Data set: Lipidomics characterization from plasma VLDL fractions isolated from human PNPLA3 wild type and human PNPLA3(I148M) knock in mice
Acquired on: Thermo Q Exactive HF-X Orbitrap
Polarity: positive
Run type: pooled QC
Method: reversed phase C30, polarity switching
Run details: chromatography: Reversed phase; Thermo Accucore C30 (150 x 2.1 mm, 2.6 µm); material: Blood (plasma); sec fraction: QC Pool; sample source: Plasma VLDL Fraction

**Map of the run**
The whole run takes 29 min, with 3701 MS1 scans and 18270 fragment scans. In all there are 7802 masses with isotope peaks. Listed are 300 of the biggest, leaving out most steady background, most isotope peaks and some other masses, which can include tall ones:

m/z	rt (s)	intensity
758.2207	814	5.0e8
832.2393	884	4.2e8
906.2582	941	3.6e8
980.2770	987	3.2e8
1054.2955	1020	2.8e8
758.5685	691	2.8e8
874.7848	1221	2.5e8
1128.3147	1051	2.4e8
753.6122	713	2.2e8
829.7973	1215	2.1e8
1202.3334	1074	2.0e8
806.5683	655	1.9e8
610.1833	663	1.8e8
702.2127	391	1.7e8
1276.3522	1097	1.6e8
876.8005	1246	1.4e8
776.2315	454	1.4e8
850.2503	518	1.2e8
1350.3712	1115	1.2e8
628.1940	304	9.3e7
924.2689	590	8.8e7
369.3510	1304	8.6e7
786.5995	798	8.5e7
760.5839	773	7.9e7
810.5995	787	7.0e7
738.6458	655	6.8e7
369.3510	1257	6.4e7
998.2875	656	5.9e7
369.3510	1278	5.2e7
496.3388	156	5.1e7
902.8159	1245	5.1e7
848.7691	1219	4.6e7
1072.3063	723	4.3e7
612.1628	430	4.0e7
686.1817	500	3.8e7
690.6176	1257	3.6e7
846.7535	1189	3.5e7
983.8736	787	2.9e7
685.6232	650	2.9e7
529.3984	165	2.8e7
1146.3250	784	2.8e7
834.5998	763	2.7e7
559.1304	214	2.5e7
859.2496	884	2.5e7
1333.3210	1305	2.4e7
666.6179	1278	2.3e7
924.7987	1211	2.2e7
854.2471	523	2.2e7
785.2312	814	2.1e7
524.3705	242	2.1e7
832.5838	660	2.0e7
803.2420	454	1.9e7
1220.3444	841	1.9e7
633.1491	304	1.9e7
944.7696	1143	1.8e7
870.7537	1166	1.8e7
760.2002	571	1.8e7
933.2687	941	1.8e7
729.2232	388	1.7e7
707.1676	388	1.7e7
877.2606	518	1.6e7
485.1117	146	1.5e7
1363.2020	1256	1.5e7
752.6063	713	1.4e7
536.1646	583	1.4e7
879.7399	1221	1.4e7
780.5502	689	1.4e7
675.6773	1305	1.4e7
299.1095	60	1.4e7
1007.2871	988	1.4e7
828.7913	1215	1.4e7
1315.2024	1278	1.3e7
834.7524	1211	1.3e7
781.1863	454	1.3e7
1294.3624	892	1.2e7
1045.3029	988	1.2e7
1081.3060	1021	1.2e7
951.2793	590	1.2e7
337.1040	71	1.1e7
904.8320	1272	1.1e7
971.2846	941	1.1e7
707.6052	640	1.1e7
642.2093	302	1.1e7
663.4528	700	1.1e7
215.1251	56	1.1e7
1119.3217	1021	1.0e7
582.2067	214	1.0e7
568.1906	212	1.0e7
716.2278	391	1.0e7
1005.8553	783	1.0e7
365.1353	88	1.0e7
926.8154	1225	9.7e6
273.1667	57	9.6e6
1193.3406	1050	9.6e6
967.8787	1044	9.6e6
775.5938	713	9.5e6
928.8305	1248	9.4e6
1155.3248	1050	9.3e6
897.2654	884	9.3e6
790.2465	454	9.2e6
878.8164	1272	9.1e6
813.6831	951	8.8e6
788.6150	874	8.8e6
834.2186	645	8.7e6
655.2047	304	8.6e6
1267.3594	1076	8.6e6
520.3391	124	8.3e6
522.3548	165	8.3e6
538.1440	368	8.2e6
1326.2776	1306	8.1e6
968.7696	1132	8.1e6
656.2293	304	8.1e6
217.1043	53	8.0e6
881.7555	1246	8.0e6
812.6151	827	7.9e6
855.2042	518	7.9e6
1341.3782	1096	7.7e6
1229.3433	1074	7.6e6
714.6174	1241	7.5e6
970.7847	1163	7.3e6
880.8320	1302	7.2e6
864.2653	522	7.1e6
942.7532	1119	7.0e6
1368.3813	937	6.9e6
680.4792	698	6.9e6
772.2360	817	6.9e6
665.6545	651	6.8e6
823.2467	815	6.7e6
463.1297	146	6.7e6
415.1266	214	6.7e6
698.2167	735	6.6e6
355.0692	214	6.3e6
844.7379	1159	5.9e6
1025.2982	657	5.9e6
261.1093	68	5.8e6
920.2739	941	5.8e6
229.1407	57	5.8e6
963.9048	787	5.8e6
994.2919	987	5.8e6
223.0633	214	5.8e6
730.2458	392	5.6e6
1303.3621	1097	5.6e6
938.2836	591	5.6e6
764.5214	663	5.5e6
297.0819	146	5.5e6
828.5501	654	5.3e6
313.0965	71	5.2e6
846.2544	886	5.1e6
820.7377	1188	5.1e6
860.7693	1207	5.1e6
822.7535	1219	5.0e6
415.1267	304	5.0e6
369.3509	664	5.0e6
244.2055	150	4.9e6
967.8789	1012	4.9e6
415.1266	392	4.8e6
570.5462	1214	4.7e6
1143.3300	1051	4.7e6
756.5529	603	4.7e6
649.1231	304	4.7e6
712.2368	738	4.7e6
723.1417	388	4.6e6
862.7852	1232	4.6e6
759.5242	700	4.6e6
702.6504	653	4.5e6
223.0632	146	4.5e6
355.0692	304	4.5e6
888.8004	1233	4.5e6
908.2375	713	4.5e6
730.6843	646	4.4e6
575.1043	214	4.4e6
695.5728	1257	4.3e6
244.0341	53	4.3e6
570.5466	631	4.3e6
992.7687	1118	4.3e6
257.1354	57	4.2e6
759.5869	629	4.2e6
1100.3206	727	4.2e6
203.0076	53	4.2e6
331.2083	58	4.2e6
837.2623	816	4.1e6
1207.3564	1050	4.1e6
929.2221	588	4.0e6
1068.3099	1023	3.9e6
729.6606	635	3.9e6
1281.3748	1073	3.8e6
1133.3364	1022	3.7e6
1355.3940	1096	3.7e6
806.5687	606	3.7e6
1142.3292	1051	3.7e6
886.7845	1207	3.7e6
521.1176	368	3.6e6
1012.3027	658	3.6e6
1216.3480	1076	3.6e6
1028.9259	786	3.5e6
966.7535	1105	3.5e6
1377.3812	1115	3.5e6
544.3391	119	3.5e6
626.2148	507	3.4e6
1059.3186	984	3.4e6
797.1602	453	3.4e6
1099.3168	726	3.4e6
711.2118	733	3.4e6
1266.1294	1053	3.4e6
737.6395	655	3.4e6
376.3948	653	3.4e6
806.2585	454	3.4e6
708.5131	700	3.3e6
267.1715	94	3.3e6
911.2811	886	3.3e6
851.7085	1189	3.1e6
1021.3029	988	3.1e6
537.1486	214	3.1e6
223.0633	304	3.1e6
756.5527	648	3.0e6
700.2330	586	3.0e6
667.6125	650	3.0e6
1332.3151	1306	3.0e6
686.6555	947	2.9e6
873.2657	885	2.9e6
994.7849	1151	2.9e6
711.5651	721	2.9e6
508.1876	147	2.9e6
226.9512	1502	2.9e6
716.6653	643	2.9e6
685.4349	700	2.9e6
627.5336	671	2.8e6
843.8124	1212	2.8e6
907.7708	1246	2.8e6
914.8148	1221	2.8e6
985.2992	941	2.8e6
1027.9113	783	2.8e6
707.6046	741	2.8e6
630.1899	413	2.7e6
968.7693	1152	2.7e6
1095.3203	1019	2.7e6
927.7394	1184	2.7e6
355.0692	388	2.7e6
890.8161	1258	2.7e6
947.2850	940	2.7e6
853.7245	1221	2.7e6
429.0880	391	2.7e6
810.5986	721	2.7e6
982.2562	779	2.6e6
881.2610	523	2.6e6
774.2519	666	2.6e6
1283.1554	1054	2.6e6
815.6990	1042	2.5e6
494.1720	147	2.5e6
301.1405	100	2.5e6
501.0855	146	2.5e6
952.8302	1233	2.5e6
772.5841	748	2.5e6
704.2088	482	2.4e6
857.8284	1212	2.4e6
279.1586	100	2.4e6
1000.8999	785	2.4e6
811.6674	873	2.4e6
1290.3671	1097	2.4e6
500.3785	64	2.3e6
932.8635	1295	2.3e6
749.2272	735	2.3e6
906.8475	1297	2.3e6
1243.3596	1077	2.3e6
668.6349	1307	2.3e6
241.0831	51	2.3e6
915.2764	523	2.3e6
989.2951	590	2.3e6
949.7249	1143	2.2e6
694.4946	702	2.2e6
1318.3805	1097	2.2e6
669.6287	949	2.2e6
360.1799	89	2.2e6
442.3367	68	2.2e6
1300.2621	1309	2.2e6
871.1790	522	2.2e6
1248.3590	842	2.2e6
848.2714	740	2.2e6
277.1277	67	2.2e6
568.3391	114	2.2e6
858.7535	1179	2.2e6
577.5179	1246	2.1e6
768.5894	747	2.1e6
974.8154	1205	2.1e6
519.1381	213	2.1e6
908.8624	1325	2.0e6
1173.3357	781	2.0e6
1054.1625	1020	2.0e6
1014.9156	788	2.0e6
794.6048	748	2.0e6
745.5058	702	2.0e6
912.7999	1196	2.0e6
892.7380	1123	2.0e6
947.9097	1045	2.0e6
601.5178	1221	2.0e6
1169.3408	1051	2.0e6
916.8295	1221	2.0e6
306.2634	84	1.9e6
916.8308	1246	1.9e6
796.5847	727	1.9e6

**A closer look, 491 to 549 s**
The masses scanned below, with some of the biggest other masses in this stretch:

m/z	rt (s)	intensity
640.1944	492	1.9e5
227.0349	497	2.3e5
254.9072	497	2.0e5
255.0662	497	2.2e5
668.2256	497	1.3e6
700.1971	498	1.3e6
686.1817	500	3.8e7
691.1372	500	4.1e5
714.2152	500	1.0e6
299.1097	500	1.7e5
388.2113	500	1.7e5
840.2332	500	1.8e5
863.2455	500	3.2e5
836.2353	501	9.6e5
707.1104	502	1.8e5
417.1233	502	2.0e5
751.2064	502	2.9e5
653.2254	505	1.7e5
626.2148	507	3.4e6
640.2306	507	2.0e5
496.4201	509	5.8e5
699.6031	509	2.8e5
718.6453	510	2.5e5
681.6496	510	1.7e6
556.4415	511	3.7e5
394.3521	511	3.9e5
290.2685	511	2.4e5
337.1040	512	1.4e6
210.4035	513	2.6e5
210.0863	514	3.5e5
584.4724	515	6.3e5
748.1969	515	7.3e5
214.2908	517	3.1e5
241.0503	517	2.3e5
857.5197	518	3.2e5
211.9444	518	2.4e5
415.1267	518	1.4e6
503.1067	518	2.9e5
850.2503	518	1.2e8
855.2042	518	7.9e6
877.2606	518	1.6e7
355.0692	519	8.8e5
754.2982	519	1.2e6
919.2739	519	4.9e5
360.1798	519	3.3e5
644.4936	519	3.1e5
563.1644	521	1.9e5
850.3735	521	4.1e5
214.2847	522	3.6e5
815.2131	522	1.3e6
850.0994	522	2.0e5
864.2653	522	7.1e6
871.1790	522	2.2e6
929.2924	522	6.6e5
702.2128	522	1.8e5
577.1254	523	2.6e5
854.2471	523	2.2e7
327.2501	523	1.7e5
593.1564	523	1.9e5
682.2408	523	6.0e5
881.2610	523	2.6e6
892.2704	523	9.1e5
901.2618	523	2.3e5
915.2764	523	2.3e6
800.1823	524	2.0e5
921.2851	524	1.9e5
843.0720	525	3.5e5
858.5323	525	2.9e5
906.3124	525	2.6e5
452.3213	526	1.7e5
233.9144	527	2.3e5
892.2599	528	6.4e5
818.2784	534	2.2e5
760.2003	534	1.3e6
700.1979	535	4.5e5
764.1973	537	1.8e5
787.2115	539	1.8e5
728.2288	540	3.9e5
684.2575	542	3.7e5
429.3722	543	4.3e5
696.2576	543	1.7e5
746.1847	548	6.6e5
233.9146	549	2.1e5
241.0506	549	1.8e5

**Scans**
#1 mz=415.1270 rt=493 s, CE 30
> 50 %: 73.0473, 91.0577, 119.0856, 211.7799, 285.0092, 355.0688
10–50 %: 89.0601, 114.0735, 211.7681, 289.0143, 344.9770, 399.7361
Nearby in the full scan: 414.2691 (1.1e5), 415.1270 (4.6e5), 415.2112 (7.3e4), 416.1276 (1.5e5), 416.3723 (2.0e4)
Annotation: Likely siloxane background ion. Estimated probability 0.95.

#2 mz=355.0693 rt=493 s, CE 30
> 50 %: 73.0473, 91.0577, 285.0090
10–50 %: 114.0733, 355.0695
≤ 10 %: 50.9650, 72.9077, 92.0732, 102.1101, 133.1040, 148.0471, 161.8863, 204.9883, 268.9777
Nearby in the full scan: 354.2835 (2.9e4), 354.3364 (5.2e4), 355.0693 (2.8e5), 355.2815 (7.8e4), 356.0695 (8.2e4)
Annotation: Likely siloxane background ion. Estimated probability 0.95.

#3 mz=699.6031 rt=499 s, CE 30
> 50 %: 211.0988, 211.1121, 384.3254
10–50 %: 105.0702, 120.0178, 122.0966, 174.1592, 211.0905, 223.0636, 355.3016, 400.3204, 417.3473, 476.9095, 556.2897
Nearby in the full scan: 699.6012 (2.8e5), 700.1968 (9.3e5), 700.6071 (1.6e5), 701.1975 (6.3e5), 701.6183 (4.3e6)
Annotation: By mass alone: 122.0966 C8H12N+, 105.0702 C8H9+. No formula scored well. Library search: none.

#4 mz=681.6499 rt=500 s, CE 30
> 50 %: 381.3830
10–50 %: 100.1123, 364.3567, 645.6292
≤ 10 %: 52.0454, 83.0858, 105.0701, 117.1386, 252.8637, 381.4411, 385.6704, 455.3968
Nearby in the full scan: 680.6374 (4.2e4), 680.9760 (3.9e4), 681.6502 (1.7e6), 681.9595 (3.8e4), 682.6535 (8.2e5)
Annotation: The ion is C42H85N2O4+.

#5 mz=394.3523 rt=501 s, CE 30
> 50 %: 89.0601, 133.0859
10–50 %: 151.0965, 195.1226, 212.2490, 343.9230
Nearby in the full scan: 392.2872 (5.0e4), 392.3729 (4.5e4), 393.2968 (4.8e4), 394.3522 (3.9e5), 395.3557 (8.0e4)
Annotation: Ion C21H48NO5+, likely [M+NH4]+ of C21H44O5; structure open. Estimated probability 0.96. Class: Organooxygen compounds.
Structure candidates for C21H44O5 [M+NH4]+, most likely first:
  2-[2-[2-(2-tridecoxyethoxy)ethoxy]ethoxy]ethanol, CCCCCCCCCCCCCOCCOCCOCCOCCO: 9%
  2-[2-[2-(2-tridecan-7-yloxyethoxy)ethoxy]ethoxy]ethanol, CCCCCCC(CCCCCC)OCCOCCOCCOCCO: 6%
  CCCCCCCCCCCC(C)OCCOCCOCCOCCO (in silico): 4%
  other: 81%
Peaks:
  195.1226 C8H19O5+
  151.0965 C6H15O4+

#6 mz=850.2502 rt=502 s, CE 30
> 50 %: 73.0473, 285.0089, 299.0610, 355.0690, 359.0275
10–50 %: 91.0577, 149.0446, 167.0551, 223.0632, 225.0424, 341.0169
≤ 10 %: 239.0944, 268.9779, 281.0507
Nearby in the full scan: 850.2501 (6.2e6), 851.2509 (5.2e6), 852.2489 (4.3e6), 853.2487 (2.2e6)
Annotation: Likely siloxane background ion. Estimated probability 0.95.

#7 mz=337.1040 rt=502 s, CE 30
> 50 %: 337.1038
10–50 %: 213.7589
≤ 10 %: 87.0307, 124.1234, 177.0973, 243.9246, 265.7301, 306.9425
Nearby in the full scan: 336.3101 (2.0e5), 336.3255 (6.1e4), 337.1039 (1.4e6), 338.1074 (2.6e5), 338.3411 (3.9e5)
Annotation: The ion is C18H18NaO5+. This ion alone may not settle the call.

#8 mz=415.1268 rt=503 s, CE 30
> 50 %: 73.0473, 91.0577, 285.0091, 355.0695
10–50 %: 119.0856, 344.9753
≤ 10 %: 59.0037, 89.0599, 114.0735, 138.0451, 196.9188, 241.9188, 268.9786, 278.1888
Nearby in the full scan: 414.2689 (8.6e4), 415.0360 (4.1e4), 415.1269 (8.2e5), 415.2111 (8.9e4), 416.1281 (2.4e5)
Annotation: Likely siloxane background ion. Estimated probability 0.95.

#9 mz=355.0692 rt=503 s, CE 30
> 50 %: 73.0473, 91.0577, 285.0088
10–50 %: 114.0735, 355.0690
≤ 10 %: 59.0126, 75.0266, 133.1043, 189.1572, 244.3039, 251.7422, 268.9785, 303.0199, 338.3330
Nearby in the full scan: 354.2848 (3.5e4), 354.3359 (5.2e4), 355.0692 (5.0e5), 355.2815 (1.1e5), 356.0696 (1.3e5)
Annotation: Likely siloxane background ion. Estimated probability 0.95.

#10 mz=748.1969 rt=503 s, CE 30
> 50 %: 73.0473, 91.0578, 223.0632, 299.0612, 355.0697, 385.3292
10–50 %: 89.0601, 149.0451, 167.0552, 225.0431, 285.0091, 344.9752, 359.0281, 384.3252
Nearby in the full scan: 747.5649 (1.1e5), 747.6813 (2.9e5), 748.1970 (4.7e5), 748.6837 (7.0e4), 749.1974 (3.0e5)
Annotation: Likely siloxane background ion. Estimated probability 0.95.

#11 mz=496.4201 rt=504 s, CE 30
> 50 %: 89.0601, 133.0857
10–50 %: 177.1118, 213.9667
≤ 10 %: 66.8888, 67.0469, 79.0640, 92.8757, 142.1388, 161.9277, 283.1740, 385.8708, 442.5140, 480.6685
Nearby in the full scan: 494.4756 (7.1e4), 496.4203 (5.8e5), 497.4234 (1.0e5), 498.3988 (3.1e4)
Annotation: Ion formula probably C26H58NO7+. The call may need more than this one scan. Estimated probability 0.82.
Structure candidates for C26H54O7 [M+NH4]+, most likely first:
  3,6,9,12,15,18-Hexaoxadotriacontan-1-ol, CCCCCCCCCCCCCCOCCOCCOCCOCCOCCOCCO: 27%
  other: 73%

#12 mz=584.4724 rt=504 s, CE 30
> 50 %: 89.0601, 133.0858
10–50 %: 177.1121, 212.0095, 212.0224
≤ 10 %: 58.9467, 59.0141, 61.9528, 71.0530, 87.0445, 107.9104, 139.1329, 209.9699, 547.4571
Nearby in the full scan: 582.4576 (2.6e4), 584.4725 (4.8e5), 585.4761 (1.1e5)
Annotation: Ion formula probably C30H66NO9+. The call may need more than this one scan. Estimated probability 0.64.
Structure candidates for C30H62O9 [M+NH4]+, most likely first:
  CCCCCCCCCCCCCCOCCOCCOCCOCCOCCOCCOCCOCCO: 26%
  other: 74%
Peaks:
  177.1121 C8H17O4+
  133.0858 C6H13O3+
  89.0601 C4H9O2+
  87.0445 C4H7O2+

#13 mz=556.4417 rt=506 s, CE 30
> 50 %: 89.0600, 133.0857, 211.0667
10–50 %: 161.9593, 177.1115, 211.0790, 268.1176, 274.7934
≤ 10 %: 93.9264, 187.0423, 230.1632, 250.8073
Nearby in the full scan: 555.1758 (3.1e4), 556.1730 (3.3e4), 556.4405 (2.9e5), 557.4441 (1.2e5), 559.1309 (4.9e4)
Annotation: [M+NH4]+ of C28H58O9; a weak lead is Octaethylene glycol monododecyl ether, CCCCCCCCCCCCOCCOCCOCCOCCOCCOCCOCCOCCO or something close to it. Estimated probability 0.53.
Structure candidates for C28H58O9 [M+NH4]+, most likely first:
  Octaethylene glycol monododecyl ether, CCCCCCCCCCCCOCCOCCOCCOCCOCCOCCOCCOCCO: 39%
  CCCCCCOCCOCCOCCOCCOCCOCCOCCOCCOCCCCCC: 8%
  CCCCCCCOCCOCCOCCOCCOCCOCCOCCOCCOCCCCC: 6%
  other: 47%
Peaks:
  177.1115 C8H17O4+
  133.0857 C6H13O3+
  89.0600 C4H9O2+

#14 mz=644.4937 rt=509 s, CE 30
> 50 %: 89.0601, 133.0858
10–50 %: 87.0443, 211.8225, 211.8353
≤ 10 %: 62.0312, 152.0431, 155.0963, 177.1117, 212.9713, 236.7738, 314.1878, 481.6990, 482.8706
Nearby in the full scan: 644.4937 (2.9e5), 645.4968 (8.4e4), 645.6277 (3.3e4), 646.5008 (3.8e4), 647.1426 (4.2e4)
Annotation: Ion C32H70NO11+, likely [M+NH4]+ of C32H66O11; structure open. This scan alone may not settle the call. Estimated probability 0.84.
Structure candidates for C32H66O11 [M+NH4]+, most likely first:
  CCCCCCCCCCCCOCCOCCOCCOCCOCCOCCOCCOCCOCCOCCO: 30%
  CC(C)CC(C)CC(CC(C)C)OCCOCCOCCOCCOCCOCCOCCOCCOCCOCCO: 5%
  CCCCCCCCCCC(C)OCCOCCOCCOCCOCCOCCOCCOCCOCCOCCO (in silico): 3%
  other: 62%
Peaks:
  177.1117 C8H17O4+
  133.0858 C6H13O3+
  89.0601 C4H9O2+
  87.0443 C4H7O2+

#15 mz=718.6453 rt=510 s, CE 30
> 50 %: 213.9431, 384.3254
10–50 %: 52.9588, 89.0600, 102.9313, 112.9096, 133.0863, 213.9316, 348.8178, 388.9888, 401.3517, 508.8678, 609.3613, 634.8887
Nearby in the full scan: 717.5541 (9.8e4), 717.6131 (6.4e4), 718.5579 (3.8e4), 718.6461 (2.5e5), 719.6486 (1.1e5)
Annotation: By mass alone: 133.0863 C6H13O3+, 89.0600 C4H9O2+. No formula scored well. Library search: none.

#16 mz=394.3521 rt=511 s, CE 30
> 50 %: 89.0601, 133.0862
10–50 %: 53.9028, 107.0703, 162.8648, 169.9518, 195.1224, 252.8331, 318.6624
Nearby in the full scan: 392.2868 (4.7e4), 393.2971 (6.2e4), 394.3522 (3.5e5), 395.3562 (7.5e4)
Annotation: Ion C21H48NO5+, likely [M+NH4]+ of C21H44O5; structure open. Estimated probability 0.94. Class: Organooxygen compounds.
Structure candidates for C21H44O5 [M+NH4]+, most likely first:
  2-[2-[2-(2-tridecoxyethoxy)ethoxy]ethoxy]ethanol, CCCCCCCCCCCCCOCCOCCOCCOCCO: 9%
  2-[2-[2-(2-tridecan-7-yloxyethoxy)ethoxy]ethoxy]ethanol, CCCCCCC(CCCCCC)OCCOCCOCCOCCO: 6%
  CCCCCCCCCCCC(C)OCCOCCOCCOCCO (in silico): 4%
  other: 81%
Peaks:
  195.1224 C8H19O5+
  107.0703 C4H11O3+

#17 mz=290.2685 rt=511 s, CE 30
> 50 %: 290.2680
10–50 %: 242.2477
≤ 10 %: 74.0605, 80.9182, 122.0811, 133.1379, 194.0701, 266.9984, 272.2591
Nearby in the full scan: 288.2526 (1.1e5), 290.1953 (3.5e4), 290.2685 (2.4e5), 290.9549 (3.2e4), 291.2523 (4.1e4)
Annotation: The ion is C16H36NO3+. Estimated probability 0.96.
Peaks:
  290.2680 C16H36NO3+ precursor
  272.2591 C16H34NO2+
  242.2477 C15H32NO+
  122.0811 C4H12NO3+
  74.0605 C3H8NO+

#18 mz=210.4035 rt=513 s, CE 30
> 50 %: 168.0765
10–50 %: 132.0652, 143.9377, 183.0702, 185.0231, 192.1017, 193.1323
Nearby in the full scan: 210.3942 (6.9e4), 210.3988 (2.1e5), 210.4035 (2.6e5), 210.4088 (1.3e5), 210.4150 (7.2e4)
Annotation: No formula scored well. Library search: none. The spectrum may be mixed.

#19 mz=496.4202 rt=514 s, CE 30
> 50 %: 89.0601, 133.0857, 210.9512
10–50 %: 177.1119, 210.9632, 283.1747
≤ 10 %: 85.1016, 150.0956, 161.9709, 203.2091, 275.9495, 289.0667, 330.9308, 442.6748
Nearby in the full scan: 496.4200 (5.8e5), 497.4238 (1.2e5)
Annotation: Ion C26H58NO7+, likely [M+NH4]+ of C26H54O7; structure open. This scan alone may not settle the call. Estimated probability 0.85.
Structure candidates for C26H54O7 [M+NH4]+, most likely first:
  3,6,9,12,15,18-Hexaoxadotriacontan-1-ol, CCCCCCCCCCCCCCOCCOCCOCCOCCOCCOCCO: 28%
  CCCCCCCCCCCCC(C)OCCOCCOCCOCCOCCOCCO (in silico): 5%
  other: 67%
Peaks:
  283.1747 C12H27O7+
  85.1016 C6H13+

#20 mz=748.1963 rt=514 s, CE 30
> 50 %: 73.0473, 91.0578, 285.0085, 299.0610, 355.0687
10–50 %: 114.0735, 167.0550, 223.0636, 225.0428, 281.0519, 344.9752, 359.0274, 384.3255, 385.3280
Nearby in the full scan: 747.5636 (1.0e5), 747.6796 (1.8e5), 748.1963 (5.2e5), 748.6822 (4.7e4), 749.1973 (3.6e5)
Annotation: No formula scored well. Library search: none.

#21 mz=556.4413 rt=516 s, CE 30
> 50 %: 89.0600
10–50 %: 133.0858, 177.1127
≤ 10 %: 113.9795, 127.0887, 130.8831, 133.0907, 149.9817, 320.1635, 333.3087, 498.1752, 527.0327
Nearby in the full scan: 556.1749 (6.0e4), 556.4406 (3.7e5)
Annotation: [M+NH4]+ of C28H58O9; a weak lead is Octaethylene glycol monododecyl ether, CCCCCCCCCCCCOCCOCCOCCOCCOCCOCCOCCOCCO or something close to it. Estimated probability 0.52. Class: Organooxygen compounds.
Structure candidates for C28H58O9 [M+NH4]+, most likely first:
  Octaethylene glycol monododecyl ether, CCCCCCCCCCCCOCCOCCOCCOCCOCCOCCOCCOCCO: 43%
  other: 57%
Peaks:
  177.1127 C8H17O4+
  133.0858 C6H13O3+
  89.0600 C4H9O2+

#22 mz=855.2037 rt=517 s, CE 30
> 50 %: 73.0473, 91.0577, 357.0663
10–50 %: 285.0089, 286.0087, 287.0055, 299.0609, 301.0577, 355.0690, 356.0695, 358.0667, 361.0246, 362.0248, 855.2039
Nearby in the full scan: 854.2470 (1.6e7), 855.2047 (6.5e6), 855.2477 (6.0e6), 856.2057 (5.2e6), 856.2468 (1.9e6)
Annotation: No formula scored well. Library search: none.

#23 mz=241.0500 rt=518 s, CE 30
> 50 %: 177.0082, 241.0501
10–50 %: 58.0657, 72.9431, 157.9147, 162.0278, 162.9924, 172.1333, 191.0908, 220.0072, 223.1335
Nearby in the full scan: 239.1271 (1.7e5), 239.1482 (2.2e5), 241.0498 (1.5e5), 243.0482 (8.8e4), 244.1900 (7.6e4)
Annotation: By mass alone: 58.0657 C3H8N+. No formula scored well. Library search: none.

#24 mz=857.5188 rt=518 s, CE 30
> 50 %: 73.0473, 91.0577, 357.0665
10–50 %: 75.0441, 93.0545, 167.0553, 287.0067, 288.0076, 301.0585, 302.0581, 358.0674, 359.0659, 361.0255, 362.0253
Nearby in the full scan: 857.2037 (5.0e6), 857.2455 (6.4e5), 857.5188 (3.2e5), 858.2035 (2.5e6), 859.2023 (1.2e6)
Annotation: By mass alone: 93.0545 C3H9O3+, 75.0441 C3H7O2+. No formula scored well. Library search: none. The spectrum may be mixed.

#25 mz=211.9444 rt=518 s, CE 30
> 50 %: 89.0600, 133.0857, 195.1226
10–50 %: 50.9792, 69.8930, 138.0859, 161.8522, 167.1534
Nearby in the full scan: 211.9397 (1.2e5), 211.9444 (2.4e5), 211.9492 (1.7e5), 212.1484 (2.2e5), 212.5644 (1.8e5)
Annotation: No formula scored well. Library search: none. The spectrum may be mixed.

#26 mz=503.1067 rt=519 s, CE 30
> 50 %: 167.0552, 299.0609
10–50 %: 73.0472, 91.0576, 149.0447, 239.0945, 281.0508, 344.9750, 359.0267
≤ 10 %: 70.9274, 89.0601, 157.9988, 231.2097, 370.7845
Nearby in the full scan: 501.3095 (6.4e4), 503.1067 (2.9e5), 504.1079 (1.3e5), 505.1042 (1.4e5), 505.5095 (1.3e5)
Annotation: By mass alone: 149.0447 C5H9O5+, 89.0601 C4H9O2+. No formula scored well. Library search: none.

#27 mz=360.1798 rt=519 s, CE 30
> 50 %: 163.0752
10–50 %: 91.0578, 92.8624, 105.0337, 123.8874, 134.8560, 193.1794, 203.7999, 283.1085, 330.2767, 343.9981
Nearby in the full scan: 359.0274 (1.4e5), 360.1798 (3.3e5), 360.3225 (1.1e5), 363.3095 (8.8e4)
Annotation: Ion formula probably C20H26NO5+.

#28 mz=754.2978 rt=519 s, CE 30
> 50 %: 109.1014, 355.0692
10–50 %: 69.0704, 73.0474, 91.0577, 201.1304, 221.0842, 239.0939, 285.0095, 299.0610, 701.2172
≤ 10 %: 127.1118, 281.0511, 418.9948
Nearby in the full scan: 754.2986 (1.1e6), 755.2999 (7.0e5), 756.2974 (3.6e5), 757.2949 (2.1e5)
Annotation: By mass alone: 127.1118 C8H15O+, 109.1014 C8H13+, 69.0704 C5H9+. No formula scored well. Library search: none.

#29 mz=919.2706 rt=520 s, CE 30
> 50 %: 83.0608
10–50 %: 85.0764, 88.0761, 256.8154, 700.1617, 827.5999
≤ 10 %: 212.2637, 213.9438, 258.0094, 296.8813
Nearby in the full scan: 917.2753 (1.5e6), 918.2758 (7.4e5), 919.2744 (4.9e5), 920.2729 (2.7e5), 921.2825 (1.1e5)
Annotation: By mass alone: 88.0761 C4H10NO+, 85.0764 C4H9N2+, 83.0608 C4H7N2+. No formula scored well. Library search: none.

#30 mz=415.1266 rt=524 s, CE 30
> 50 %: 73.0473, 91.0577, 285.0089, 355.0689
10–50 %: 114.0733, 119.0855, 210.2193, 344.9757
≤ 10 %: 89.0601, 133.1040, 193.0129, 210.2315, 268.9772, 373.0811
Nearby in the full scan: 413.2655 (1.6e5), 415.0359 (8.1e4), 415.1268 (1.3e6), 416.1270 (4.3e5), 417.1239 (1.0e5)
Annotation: Likely siloxane background ion. Estimated probability 0.95.

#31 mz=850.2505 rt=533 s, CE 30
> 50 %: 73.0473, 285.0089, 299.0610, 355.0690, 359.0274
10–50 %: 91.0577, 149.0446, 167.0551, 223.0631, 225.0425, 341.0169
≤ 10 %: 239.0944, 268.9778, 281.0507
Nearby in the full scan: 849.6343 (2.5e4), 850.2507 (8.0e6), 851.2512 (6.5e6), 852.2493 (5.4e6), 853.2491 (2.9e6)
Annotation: Likely siloxane background ion. Estimated probability 0.95.

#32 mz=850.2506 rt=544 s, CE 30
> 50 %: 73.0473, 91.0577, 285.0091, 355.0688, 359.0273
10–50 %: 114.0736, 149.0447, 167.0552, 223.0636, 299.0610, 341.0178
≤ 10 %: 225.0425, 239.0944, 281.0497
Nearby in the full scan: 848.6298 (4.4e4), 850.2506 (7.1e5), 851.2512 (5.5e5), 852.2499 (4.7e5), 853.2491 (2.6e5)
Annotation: Likely siloxane background ion. Estimated probability 0.95.

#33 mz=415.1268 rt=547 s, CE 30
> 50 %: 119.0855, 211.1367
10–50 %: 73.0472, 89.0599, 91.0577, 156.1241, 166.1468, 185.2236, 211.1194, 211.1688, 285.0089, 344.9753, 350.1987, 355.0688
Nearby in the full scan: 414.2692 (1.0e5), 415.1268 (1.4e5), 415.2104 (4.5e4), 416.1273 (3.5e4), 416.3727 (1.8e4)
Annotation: Likely siloxane background ion. Estimated probability 0.95.

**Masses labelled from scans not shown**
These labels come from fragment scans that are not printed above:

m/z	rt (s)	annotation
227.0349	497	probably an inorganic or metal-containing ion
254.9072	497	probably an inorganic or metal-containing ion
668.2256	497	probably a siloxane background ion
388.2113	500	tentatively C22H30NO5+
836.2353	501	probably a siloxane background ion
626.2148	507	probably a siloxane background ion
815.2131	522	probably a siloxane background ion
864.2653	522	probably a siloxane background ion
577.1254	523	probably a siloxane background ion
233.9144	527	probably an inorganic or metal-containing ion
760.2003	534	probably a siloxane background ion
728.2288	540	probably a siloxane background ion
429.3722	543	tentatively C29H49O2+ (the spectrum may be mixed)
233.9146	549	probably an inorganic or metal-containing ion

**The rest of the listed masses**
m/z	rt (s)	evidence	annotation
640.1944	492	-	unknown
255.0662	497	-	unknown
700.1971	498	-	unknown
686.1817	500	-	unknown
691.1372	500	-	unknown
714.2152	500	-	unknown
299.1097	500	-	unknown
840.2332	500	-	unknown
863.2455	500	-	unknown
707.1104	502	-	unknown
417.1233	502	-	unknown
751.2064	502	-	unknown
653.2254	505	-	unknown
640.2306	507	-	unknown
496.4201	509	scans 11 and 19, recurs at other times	probably C26H54O7 [M+NH4]+ (perhaps background, or a peak's tail)
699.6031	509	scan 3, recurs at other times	unknown (perhaps background, or a peak's tail)
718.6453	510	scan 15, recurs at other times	unknown (perhaps background, or a peak's tail)
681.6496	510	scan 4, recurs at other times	probably C42H85N2O4+ (perhaps background, or a peak's tail)
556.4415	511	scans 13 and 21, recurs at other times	tentatively Octaethylene glycol monododecyl ether or an isomer, C28H58O9 [M+NH4]+, usually a lab contaminant (perhaps background, or a peak's tail)
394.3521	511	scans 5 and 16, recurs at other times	probably C21H44O5 [M+NH4]+ (perhaps background, or a peak's tail)
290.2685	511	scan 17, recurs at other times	C16H36NO3+ (perhaps background, or a peak's tail)
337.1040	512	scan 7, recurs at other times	probably C18H18NaO5+ (perhaps background, or a peak's tail)
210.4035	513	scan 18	unknown
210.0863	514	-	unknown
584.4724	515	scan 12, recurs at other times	tentatively C30H66NO9+ (perhaps background, or a peak's tail)
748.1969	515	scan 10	probably a siloxane background ion
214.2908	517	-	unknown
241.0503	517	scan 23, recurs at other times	unknown (perhaps background, or a peak's tail)
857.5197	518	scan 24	unknown
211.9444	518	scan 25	unknown
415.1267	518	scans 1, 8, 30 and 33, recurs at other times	probably a siloxane background ion (perhaps background, or a peak's tail)
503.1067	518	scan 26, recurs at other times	unknown (perhaps background, or a peak's tail)
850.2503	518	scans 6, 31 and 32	probably a siloxane background ion
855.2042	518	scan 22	unknown
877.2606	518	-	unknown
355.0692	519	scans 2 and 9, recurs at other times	probably a siloxane background ion (perhaps background, or a peak's tail)
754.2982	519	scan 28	unknown
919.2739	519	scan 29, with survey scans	probably an isotope peak of 918.2753
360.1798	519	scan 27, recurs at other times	tentatively C20H26NO5+ (perhaps background, or a peak's tail)
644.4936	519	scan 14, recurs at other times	probably C32H66O11 [M+NH4]+ (perhaps background, or a peak's tail)
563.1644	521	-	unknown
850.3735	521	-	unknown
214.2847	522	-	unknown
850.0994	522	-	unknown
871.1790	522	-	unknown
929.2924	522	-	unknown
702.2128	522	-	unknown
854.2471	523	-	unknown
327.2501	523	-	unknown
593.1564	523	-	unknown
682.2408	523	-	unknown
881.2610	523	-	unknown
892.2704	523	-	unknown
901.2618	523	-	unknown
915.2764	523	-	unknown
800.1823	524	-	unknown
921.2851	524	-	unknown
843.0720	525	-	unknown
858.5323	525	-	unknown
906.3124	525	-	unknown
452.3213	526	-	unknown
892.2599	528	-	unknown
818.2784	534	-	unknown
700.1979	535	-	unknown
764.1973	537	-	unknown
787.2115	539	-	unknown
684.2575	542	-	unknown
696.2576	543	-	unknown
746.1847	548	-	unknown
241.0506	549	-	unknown